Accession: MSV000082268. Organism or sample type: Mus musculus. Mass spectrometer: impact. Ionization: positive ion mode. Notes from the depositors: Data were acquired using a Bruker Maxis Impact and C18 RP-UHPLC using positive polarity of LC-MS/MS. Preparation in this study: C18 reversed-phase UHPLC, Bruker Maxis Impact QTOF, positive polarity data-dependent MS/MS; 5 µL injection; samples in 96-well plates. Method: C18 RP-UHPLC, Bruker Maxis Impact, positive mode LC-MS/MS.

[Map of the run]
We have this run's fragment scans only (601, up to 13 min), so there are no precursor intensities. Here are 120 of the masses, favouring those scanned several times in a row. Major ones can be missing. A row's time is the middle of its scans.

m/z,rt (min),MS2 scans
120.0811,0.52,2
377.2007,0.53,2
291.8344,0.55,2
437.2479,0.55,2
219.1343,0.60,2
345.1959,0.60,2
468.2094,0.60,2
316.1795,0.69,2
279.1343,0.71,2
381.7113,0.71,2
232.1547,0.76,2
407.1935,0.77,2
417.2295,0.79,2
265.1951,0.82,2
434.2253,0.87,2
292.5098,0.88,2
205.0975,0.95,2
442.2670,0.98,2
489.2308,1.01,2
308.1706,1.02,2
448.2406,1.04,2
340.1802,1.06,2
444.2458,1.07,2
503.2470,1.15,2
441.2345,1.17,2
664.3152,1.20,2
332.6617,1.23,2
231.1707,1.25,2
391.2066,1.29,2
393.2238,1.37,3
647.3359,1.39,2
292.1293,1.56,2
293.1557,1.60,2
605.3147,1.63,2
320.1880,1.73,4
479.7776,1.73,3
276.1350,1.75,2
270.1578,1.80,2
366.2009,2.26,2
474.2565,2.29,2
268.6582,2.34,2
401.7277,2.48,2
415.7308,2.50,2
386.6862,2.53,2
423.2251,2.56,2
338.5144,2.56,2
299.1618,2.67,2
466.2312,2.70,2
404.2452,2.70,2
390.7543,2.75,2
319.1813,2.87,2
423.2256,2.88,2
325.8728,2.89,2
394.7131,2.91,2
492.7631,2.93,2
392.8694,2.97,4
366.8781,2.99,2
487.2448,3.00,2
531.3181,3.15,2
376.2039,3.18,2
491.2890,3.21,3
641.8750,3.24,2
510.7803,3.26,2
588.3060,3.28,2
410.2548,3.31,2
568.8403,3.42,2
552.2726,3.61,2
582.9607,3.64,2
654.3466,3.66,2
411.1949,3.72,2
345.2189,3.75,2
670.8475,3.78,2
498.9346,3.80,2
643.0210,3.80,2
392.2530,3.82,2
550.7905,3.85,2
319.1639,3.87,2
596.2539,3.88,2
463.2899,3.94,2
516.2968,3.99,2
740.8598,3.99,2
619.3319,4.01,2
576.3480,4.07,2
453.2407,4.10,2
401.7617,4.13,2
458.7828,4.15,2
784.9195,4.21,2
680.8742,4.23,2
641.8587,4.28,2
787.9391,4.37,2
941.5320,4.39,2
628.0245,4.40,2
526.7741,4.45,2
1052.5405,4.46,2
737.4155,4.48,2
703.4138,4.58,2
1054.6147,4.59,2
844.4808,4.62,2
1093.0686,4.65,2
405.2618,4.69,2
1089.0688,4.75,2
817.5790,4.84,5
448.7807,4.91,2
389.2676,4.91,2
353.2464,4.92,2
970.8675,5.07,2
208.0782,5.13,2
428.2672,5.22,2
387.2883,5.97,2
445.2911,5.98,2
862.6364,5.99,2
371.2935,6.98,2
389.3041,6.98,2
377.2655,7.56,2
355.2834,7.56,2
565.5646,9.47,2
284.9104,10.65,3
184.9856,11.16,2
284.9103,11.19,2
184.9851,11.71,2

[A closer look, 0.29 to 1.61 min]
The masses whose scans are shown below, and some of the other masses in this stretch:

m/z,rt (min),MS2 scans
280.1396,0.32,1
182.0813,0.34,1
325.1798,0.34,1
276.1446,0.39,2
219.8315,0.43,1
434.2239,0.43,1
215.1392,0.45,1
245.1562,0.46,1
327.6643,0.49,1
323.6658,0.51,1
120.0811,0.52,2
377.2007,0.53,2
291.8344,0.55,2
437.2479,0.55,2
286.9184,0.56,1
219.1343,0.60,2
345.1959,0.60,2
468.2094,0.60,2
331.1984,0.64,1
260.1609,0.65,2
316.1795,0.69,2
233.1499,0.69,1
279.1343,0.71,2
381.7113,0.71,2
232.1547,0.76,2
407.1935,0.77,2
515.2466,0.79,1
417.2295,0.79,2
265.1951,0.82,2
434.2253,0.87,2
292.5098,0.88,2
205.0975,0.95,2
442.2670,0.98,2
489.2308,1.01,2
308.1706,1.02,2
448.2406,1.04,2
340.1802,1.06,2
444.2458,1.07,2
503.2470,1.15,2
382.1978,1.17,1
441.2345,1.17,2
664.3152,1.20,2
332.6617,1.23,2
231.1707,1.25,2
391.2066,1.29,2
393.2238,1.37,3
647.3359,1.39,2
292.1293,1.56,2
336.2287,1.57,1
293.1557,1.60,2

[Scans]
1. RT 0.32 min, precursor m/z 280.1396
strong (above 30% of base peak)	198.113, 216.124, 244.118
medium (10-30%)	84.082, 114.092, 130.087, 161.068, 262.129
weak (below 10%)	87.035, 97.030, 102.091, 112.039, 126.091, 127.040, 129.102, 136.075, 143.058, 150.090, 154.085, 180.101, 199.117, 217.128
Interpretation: Ion C11H22NO7+, likely [M+H]+ of C11H21NO7; structure open.

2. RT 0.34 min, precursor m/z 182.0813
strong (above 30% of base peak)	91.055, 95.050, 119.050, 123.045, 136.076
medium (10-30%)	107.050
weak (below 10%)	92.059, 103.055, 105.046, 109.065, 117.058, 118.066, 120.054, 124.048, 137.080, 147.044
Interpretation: [M+H]+ of Tyrosine (C9H11NO3); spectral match. NC(Cc1ccc(O)cc1)C(=O)O. Belongs to Organic acids and derivatives / Carboxylic acids and derivatives.
Assigned peaks: 147.044 = C9H7O2+; 136.076 = C8H10NO+ tyrosine immonium; 123.045 = C7H7O2+; 119.050 = C8H7O+; 118.066 = C8H8N+; 109.065 = C7H9O+; 107.050 = C7H7O+ hydroxybenzyl; 103.055 = C8H7+; 95.050 = C6H7O+

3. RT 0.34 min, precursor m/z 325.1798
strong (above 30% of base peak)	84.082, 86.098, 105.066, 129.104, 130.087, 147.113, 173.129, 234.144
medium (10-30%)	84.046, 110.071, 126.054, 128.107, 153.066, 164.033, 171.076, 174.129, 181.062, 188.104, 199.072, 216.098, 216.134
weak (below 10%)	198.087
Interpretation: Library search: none. No confident formula. By mass alone: 128.107 C7H14NO+, 105.066 C3H9N2O2+.

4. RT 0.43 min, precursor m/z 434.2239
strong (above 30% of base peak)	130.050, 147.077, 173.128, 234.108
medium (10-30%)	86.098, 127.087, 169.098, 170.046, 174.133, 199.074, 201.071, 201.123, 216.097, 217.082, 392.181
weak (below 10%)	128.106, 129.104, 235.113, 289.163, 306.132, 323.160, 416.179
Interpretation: Ion C17H32N5O8+, likely [M+H]+ of C17H31N5O8; structure open. Likely class: Polypeptides.
Assigned peaks: 323.160 = C16H23N2O5+; 234.108 = C8H16N3O5+; 217.082 = C8H13N2O5+; 216.097 = C8H14N3O4+; 201.123 = C9H17N2O3+; 201.071 = C4H13N2O7+; 199.074 = C11H9N3O+•; 173.128 = C8H17N2O2+; 169.098 = C8H13N2O2+; 147.077 = C5H11N2O3+; 130.050 = C5H8NO3+; 128.106 = C7H14NO+; 127.087 = C6H11N2O+
Ranked candidates for C17H31N5O8 [M+H]+: CCC(C)C(NC(=O)C(N)CO)C(=O)NC(CO)C(=O)NC(CCC(N)=O)C(=O)O (in silico) 8%; CC(C)CC(NC(=O)C(N)CO)C(=O)NC(CO)C(=O)NC(CCC(N)=O)C(=O)O (in silico) 7%; other 85%

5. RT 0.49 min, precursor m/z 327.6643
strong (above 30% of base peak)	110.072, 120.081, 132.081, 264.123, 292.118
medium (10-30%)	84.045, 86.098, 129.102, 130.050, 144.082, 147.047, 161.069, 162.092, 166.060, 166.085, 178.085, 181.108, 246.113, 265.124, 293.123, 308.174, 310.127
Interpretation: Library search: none. No confident formula.

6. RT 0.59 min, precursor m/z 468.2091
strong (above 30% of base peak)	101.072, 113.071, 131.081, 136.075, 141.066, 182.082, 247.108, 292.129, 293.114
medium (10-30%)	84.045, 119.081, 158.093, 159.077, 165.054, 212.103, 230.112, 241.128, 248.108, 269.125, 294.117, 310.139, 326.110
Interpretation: Ion C20H30N5O8+, likely [M+H]+ of C20H29N5O8; structure open. Likely class: Polypeptides.
Assigned peaks: 326.110 = C14H18N2O7+•; 310.139 = C14H20N3O5+; 293.114 = C17H15N3O2+•; 292.129 = C14H18N3O4+; 269.125 = C11H17N4O4+; 247.108 = C13H15N2O3+; 230.112 = C9H16N3O4+; 212.103 = C9H14N3O3+; 165.054 = C9H9O3+; 159.077 = C6H11N2O3+; 158.093 = C6H12N3O2+; 141.066 = C6H9N2O2+; 136.075 = C8H10NO+; 131.081 = C5H11N2O2+; 119.081 = C4H11N2O2+; 113.071 = C5H9N2O+; 101.072 = C4H9N2O+
Ranked candidates for C20H29N5O8 [M+H]+: CC(O)C(NC(=O)CN)C(=O)NC(CCC(N)=O)C(=O)NC(Cc1ccc(O)cc1)C(=O)O (in silico) 20%; other 80%

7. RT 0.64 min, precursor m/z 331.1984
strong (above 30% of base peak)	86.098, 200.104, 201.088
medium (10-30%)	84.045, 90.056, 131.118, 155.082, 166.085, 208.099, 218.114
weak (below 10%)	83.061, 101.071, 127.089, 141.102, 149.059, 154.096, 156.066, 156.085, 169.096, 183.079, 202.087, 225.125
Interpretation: Tentative composition C14H27N4O5+. This scan alone may not settle the call.

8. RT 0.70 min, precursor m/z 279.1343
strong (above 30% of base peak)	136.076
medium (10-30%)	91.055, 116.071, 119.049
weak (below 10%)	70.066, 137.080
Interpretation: Neutral formula C14H18N2O4 ([M+H]+); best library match tyrosyl-proline, SMILES NC(Cc1ccc(O)cc1)C(=O)N1CCCC1C(=O)O. Stereochemistry is not determined. (Organic acids and derivatives > Carboxylic acids and derivatives).
Assigned peaks: 136.076 = C8H10NO+ tyrosine immonium; 119.049 = C8H7O+; 116.071 = C5H10NO2+

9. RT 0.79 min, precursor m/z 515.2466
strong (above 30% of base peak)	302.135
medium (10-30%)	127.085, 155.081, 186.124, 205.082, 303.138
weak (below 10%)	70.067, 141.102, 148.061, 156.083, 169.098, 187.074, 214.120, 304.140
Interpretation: Ion C21H35N6O9+, likely [M+H]+ of C21H34N6O9; structure open. Likely class: Carboxylic acids and derivatives.
Assigned peaks: 302.135 = C12H20N3O6+; 205.082 = C7H13N2O5+; 186.124 = C8H16N3O2+; 169.098 = C8H13N2O2+; 155.081 = C7H11N2O2+; 148.061 = C6H6N5+; 141.102 = C7H13N2O+
Ranked candidates for C21H34N6O9 [M+H]+: CC(C)C(NC(=O)C(N)CC(N)=O)C(=O)N1CCCC1C(=O)NCC(=O)NC(CCC(=O)O)C(=O)O (in silico) 21%; other 79%

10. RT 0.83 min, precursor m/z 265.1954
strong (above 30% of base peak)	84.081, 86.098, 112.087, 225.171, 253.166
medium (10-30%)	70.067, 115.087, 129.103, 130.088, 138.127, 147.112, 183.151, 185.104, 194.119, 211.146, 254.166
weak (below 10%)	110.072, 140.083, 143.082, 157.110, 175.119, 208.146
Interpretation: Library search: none. No confident formula. By mass alone: 147.112 C6H15N2O2+.

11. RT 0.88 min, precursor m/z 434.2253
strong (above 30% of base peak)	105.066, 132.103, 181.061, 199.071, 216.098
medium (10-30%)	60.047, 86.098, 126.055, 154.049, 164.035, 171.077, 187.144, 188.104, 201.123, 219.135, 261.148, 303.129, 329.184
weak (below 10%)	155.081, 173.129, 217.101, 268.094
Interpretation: Ion C17H32N5O8+, likely [M+H]+ of C17H31N5O8; structure open. Likely class: Polypeptides.
Assigned peaks: 303.129 = C11H19N4O6+; 216.098 = C8H14N3O4+; 201.123 = C9H17N2O3+; 199.071 = C8H11N2O4+; 187.144 = C9H19N2O2+; 181.061 = C8H9N2O3+; 171.077 = C7H11N2O3+; 155.081 = C7H11N2O2+; 154.049 = C7H8NO3+; 126.055 = C6H8NO2+; 105.066 = C3H9N2O2+
Ranked candidates for C17H31N5O8 [M+H]+: CC(C)CC(NC(=O)C(CO)NC(=O)C(CCC(N)=O)NC(=O)C(N)CO)C(=O)O (in silico) 15%; other 85%

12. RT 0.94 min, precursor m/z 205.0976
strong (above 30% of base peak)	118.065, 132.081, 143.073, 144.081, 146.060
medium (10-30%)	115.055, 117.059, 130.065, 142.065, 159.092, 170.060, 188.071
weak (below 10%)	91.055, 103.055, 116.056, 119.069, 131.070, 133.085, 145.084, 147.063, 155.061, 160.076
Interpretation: C11H12N2O2, seen as [M+H]+. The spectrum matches Tryptophan, NC(Cc1c[nH]c2ccccc12)C(=O)O (MSI level 2). Belongs to Organoheterocyclic compounds > Indoles and derivatives.
Assigned peaks: 188.071 = C11H10NO2+; 170.060 = C11H8NO+; 159.092 = C10H11N2+ tryptophan immonium; 146.060 = C9H8NO+; 144.081 = C10H10N+; 143.073 = C10H9N+•; 142.065 = C10H8N+; 132.081 = C9H10N+; 130.065 = C9H8N+ indolylmethyl (quinolinium); 118.065 = C8H8N+; 115.055 = C9H7+

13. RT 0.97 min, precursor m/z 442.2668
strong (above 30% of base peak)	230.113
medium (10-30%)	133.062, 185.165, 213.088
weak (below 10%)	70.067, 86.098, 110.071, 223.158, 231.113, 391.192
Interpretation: Ion C20H36N5O6+, likely [M+H]+ of C20H35N5O6; structure open.
Assigned peaks: 231.113 = C13H15N2O2+; 230.113 = C9H16N3O4+; 213.088 = C9H13N2O4+; 185.165 = C10H21N2O+; 110.071 = C5H8N3+
Ranked candidates for C20H35N5O6 [M+H]+: CCC(C)C(N)C(=O)NC(C(=O)N1CCCC1C(=O)NC(CC(N)=O)C(=O)O)C(C)C (in silico) 10%; CC(C)CC(N)C(=O)NC(C(=O)N1CCCC1C(=O)NC(CC(N)=O)C(=O)O)C(C)C (in silico) 7%; other 83%

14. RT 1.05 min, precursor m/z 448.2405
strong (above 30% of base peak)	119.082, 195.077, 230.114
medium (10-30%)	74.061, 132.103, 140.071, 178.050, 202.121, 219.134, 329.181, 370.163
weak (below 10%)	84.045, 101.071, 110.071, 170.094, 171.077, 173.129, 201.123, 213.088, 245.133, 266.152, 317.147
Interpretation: Ion C18H34N5O8+, likely [M+H]+ of C18H33N5O8; structure open.
Assigned peaks: 329.181 = C14H25N4O5+; 230.114 = C9H16N3O4+; 219.134 = C9H19N2O4+; 202.121 = C13H16NO+; 201.123 = C9H17N2O3+; 178.050 = C9H8NO3+; 173.129 = C8H17N2O2+; 171.077 = C7H11N2O3+; 140.071 = C7H10NO2+; 119.082 = C4H11N2O2+; 110.071 = C5H8N3+; 101.071 = C4H9N2O+
Ranked candidates for C18H33N5O8 [M+H]+: CC(C)CC(NC(=O)C(CO)NC(=O)C(CCC(N)=O)NC(=O)C(N)C(C)O)C(=O)O (in silico) 15%; CCC(C)C(NC(=O)C(CO)NC(=O)C(CCC(N)=O)NC(=O)C(N)C(C)O)C(=O)O (in silico) 5%; other 80%

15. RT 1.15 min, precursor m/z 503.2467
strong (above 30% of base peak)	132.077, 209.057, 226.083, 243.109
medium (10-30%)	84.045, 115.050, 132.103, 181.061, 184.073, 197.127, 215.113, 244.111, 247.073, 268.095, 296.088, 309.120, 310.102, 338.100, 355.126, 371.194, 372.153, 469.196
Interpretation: Ion C20H35N6O9+, likely [M+H]+ of C20H34N6O9; structure open. Likely class: Polypeptides.
Assigned peaks: 338.100 = C16H18O8+•; 310.102 = C13H16N3O6+; 247.073 = C13H7N6+; 226.083 = C11H14O5+•; 215.113 = C8H15N4O3+; 181.061 = C8H9N2O3+; 132.103 = C6H14NO2+; 132.077 = C4H10N3O2+; 115.050 = C4H7N2O2+
Ranked candidates for C20H34N6O9 [M+H]+: CC(C)CC(NC(=O)C(CCC(=O)O)NC(=O)C(CCC(N)=O)NC(=O)C(N)CC(N)=O)C(=O)O (in silico) 11%; CCC(C)C(NC(=O)C(CCC(=O)O)NC(=O)C(CCC(N)=O)NC(=O)C(N)CC(N)=O)C(=O)O (in silico) 5%; other 84%

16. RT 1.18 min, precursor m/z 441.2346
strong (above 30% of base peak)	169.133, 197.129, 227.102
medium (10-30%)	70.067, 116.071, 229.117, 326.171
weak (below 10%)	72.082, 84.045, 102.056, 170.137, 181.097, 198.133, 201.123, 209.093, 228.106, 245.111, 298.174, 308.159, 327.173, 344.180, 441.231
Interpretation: Ion C20H33N4O7+, likely [M+H]+ of C20H32N4O7; structure open. Likely class: Polypeptides.
Assigned peaks: 441.231 = C20H33N4O7+ (precursor); 326.171 = C15H24N3O5+; 227.102 = C10H15N2O4+; 201.123 = C9H17N2O3+; 197.129 = C10H17N2O2+; 181.097 = C9H13N2O2+; 169.133 = C9H17N2O+; 116.071 = C5H10NO2+
Ranked candidates for C20H32N4O7 [M+H]+: CC(C)C(NC(=O)C1CCCN1)C(=O)NC(CCC(=O)O)C(=O)N1CCCC1C(=O)O (in silico) 22%; other 78%

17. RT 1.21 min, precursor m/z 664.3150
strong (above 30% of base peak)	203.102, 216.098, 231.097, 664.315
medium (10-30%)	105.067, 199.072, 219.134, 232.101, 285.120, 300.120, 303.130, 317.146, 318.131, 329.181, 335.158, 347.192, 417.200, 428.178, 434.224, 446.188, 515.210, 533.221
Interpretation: Ion C26H46N7O13+, likely [M+H]+ of C26H45N7O13; structure open. Likely class: Carboxylic acids and derivatives.
Assigned peaks: 664.315 = C26H46N7O13+ (precursor); 434.224 = C17H32N5O8+; 428.178 = C17H26N5O8+; 417.200 = C19H31NO9+•; 347.192 = C14H27N4O6+; 329.181 = C14H25N4O5+; 318.131 = C13H16N7O3+; 317.146 = C12H21N4O6+; 303.130 = C11H19N4O6+; 300.120 = C13H14N7O2+; 285.120 = C13H19NO6+•; 203.102 = C8H15N2O4+; 199.072 = C9H7N6+
Ranked candidates for C26H45N7O13 [M+H]+: CC(C)CC(NC(=O)C(CO)NC(=O)C(CCC(N)=O)NC(=O)C(CO)NC(=O)C(CCC(=O)O)NC(=O)C(N)C(C)O)C(=O)O (in silico) 13%; other 87%

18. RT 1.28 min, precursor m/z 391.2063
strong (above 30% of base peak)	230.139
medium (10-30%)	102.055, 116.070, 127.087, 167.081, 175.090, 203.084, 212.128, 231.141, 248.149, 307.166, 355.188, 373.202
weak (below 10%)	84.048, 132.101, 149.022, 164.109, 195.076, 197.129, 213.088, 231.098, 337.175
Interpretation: Ion C17H31N2O8+, likely [M+H]+ of C17H30N2O8; structure open. Likely class: Carboxylic acids and derivatives.
Assigned peaks: 337.175 = C17H25N2O5+; 307.166 = C16H23N2O4+; 248.149 = C11H22NO5+; 231.098 = C9H15N2O5+; 230.139 = C11H20NO4+; 212.128 = C11H18NO3+; 197.129 = C10H17N2O2+; 195.076 = C9H11N2O3+; 167.081 = C8H11N2O2+; 132.101 = C6H14NO2+; 127.087 = C6H11N2O+; 116.070 = C5H10NO2+; 102.055 = C4H8NO2+
Ranked candidates for C17H30N2O8 [M+H]+: CC(C)CC(NCC(=O)C(O)C(O)C(O)CO)C(=O)N1CCCC1C(=O)O (in silico) 15%; other 85%

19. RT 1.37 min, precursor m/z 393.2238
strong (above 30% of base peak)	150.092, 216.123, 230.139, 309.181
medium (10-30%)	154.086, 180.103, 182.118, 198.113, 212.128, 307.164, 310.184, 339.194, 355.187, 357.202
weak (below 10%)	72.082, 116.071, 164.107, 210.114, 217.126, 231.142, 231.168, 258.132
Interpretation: Ion C17H33N2O8+, likely [M+H]+ of C17H32N2O8; structure open. Likely class: Carboxylic acids and derivatives.
Assigned peaks: 357.202 = C17H29N2O6+; 309.181 = C16H25N2O4+; 307.164 = C16H23N2O4+; 230.139 = C11H20NO4+; 216.123 = C10H18NO4+; 212.128 = C11H18NO3+; 198.113 = C10H16NO3+; 182.118 = C10H16NO2+; 164.107 = C10H14NO+; 154.086 = C8H12NO2+; 150.092 = C9H12NO+; 116.071 = C5H10NO2+

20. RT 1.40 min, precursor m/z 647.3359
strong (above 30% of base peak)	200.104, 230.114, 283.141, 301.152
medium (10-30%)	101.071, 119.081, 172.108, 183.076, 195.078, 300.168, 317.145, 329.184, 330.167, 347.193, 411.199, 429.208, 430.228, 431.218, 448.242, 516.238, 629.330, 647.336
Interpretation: Ion C26H47N8O11+, likely [M+H]+ of C26H46N8O11; structure open. Likely class: Carboxylic acids and derivatives.
Assigned peaks: 647.336 = C26H47N8O11+ (precursor); 516.238 = C20H34N7O9+; 330.167 = C15H20N7O2+; 301.152 = C13H17N8O+; 230.114 = C10H12N7+; 195.078 = C12H9N3+•; 183.076 = C8H11N2O3+; 172.108 = C7H14N3O2+; 119.081 = C4H11N2O2+; 101.071 = C4H9N2O+
Ranked candidates for C26H46N8O11 [M+H]+: CC(C)CC(NC(=O)C(CO)NC(=O)C(CCC(N)=O)NC(=O)C(NC(=O)C(CCC(N)=O)NC(=O)C(C)N)C(C)O)C(=O)O (in silico) 19%; other 81%

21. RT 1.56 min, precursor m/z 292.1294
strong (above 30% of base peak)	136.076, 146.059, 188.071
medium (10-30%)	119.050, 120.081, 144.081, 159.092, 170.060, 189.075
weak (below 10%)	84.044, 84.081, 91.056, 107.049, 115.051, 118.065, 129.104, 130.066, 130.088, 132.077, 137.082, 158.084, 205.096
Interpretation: The ion is C14H18N3O4+. Likely class: Carboxylic acids and derivatives.
Assigned peaks: 205.096 = C11H13N2O2+; 188.071 = C11H10NO2+; 170.060 = C11H8NO+; 146.059 = C9H8NO+; 144.081 = C10H10N+; 136.076 = C8H10NO+; 132.077 = C4H10N3O2+; 130.066 = C9H8N+; 120.081 = C8H10N+; 118.065 = C8H8N+; 115.051 = C4H7N2O2+; 107.049 = C7H7O+; 84.081 = C5H10N+

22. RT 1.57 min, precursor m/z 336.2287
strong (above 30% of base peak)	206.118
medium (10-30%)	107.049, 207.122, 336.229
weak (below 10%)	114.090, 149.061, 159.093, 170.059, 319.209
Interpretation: Ion C18H30N3O3+, likely [M+H]+ of C18H29N3O3; structure open. Likely class: Phenols.
Assigned peaks: 336.229 = C18H30N3O3+ (precursor); 206.118 = C12H16NO2+; 170.059 = C11H8NO+; 107.049 = C7H7O+
Ranked candidates for C18H29N3O3 [M+H]+: CC(=O)NCCCCNCCCNC(=O)CCc1ccc(O)cc1 (in silico) 22%; other 78%

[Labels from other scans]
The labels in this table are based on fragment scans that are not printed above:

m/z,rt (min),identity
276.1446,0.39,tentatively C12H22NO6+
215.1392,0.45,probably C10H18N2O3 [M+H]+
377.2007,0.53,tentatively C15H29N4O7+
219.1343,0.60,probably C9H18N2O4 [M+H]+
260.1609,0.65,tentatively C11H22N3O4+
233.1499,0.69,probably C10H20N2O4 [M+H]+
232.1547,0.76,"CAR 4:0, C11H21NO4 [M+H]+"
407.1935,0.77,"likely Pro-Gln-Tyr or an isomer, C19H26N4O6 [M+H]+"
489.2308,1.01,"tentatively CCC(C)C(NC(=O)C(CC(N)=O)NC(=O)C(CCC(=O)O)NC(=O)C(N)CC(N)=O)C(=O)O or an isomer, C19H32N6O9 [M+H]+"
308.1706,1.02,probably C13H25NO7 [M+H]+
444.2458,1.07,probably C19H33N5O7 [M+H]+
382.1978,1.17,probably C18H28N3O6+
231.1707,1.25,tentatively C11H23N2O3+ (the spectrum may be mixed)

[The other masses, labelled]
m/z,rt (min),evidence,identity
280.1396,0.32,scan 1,probably C11H21NO7 [M+H]+
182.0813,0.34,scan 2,"putatively Tyrosine, C9H11NO3 [M+H]+"
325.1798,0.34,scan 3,unassigned
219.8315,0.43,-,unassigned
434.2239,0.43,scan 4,probably C17H31N5O8 [M+H]+
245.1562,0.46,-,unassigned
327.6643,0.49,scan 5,unassigned
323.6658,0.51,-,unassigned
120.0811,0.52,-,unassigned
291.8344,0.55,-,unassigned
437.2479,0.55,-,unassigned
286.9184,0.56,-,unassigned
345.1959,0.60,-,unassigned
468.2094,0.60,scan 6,probably C20H29N5O8 [M+H]+
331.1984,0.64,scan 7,tentatively C14H27N4O5+
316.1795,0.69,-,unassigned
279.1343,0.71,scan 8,"putatively tyrosyl-proline, C14H18N2O4 [M+H]+"
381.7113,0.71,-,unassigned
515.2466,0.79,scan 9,probably C21H34N6O9 [M+H]+
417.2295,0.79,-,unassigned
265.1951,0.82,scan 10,unassigned
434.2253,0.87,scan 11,probably C17H31N5O8 [M+H]+
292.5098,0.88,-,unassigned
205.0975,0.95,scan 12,"putatively Tryptophan, C11H12N2O2 [M+H]+"
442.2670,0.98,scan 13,probably C20H35N5O6 [M+H]+
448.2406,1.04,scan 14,probably C18H33N5O8 [M+H]+
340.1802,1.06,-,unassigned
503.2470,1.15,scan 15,probably C20H34N6O9 [M+H]+
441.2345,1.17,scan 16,probably C20H32N4O7 [M+H]+
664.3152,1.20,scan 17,probably C26H45N7O13 [M+H]+
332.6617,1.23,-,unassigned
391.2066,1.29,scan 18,probably C17H30N2O8 [M+H]+
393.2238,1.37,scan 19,probably C17H32N2O8 [M+H]+
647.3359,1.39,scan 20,probably C26H46N8O11 [M+H]+
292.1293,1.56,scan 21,C14H18N3O4+
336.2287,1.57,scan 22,probably C18H29N3O3 [M+H]+
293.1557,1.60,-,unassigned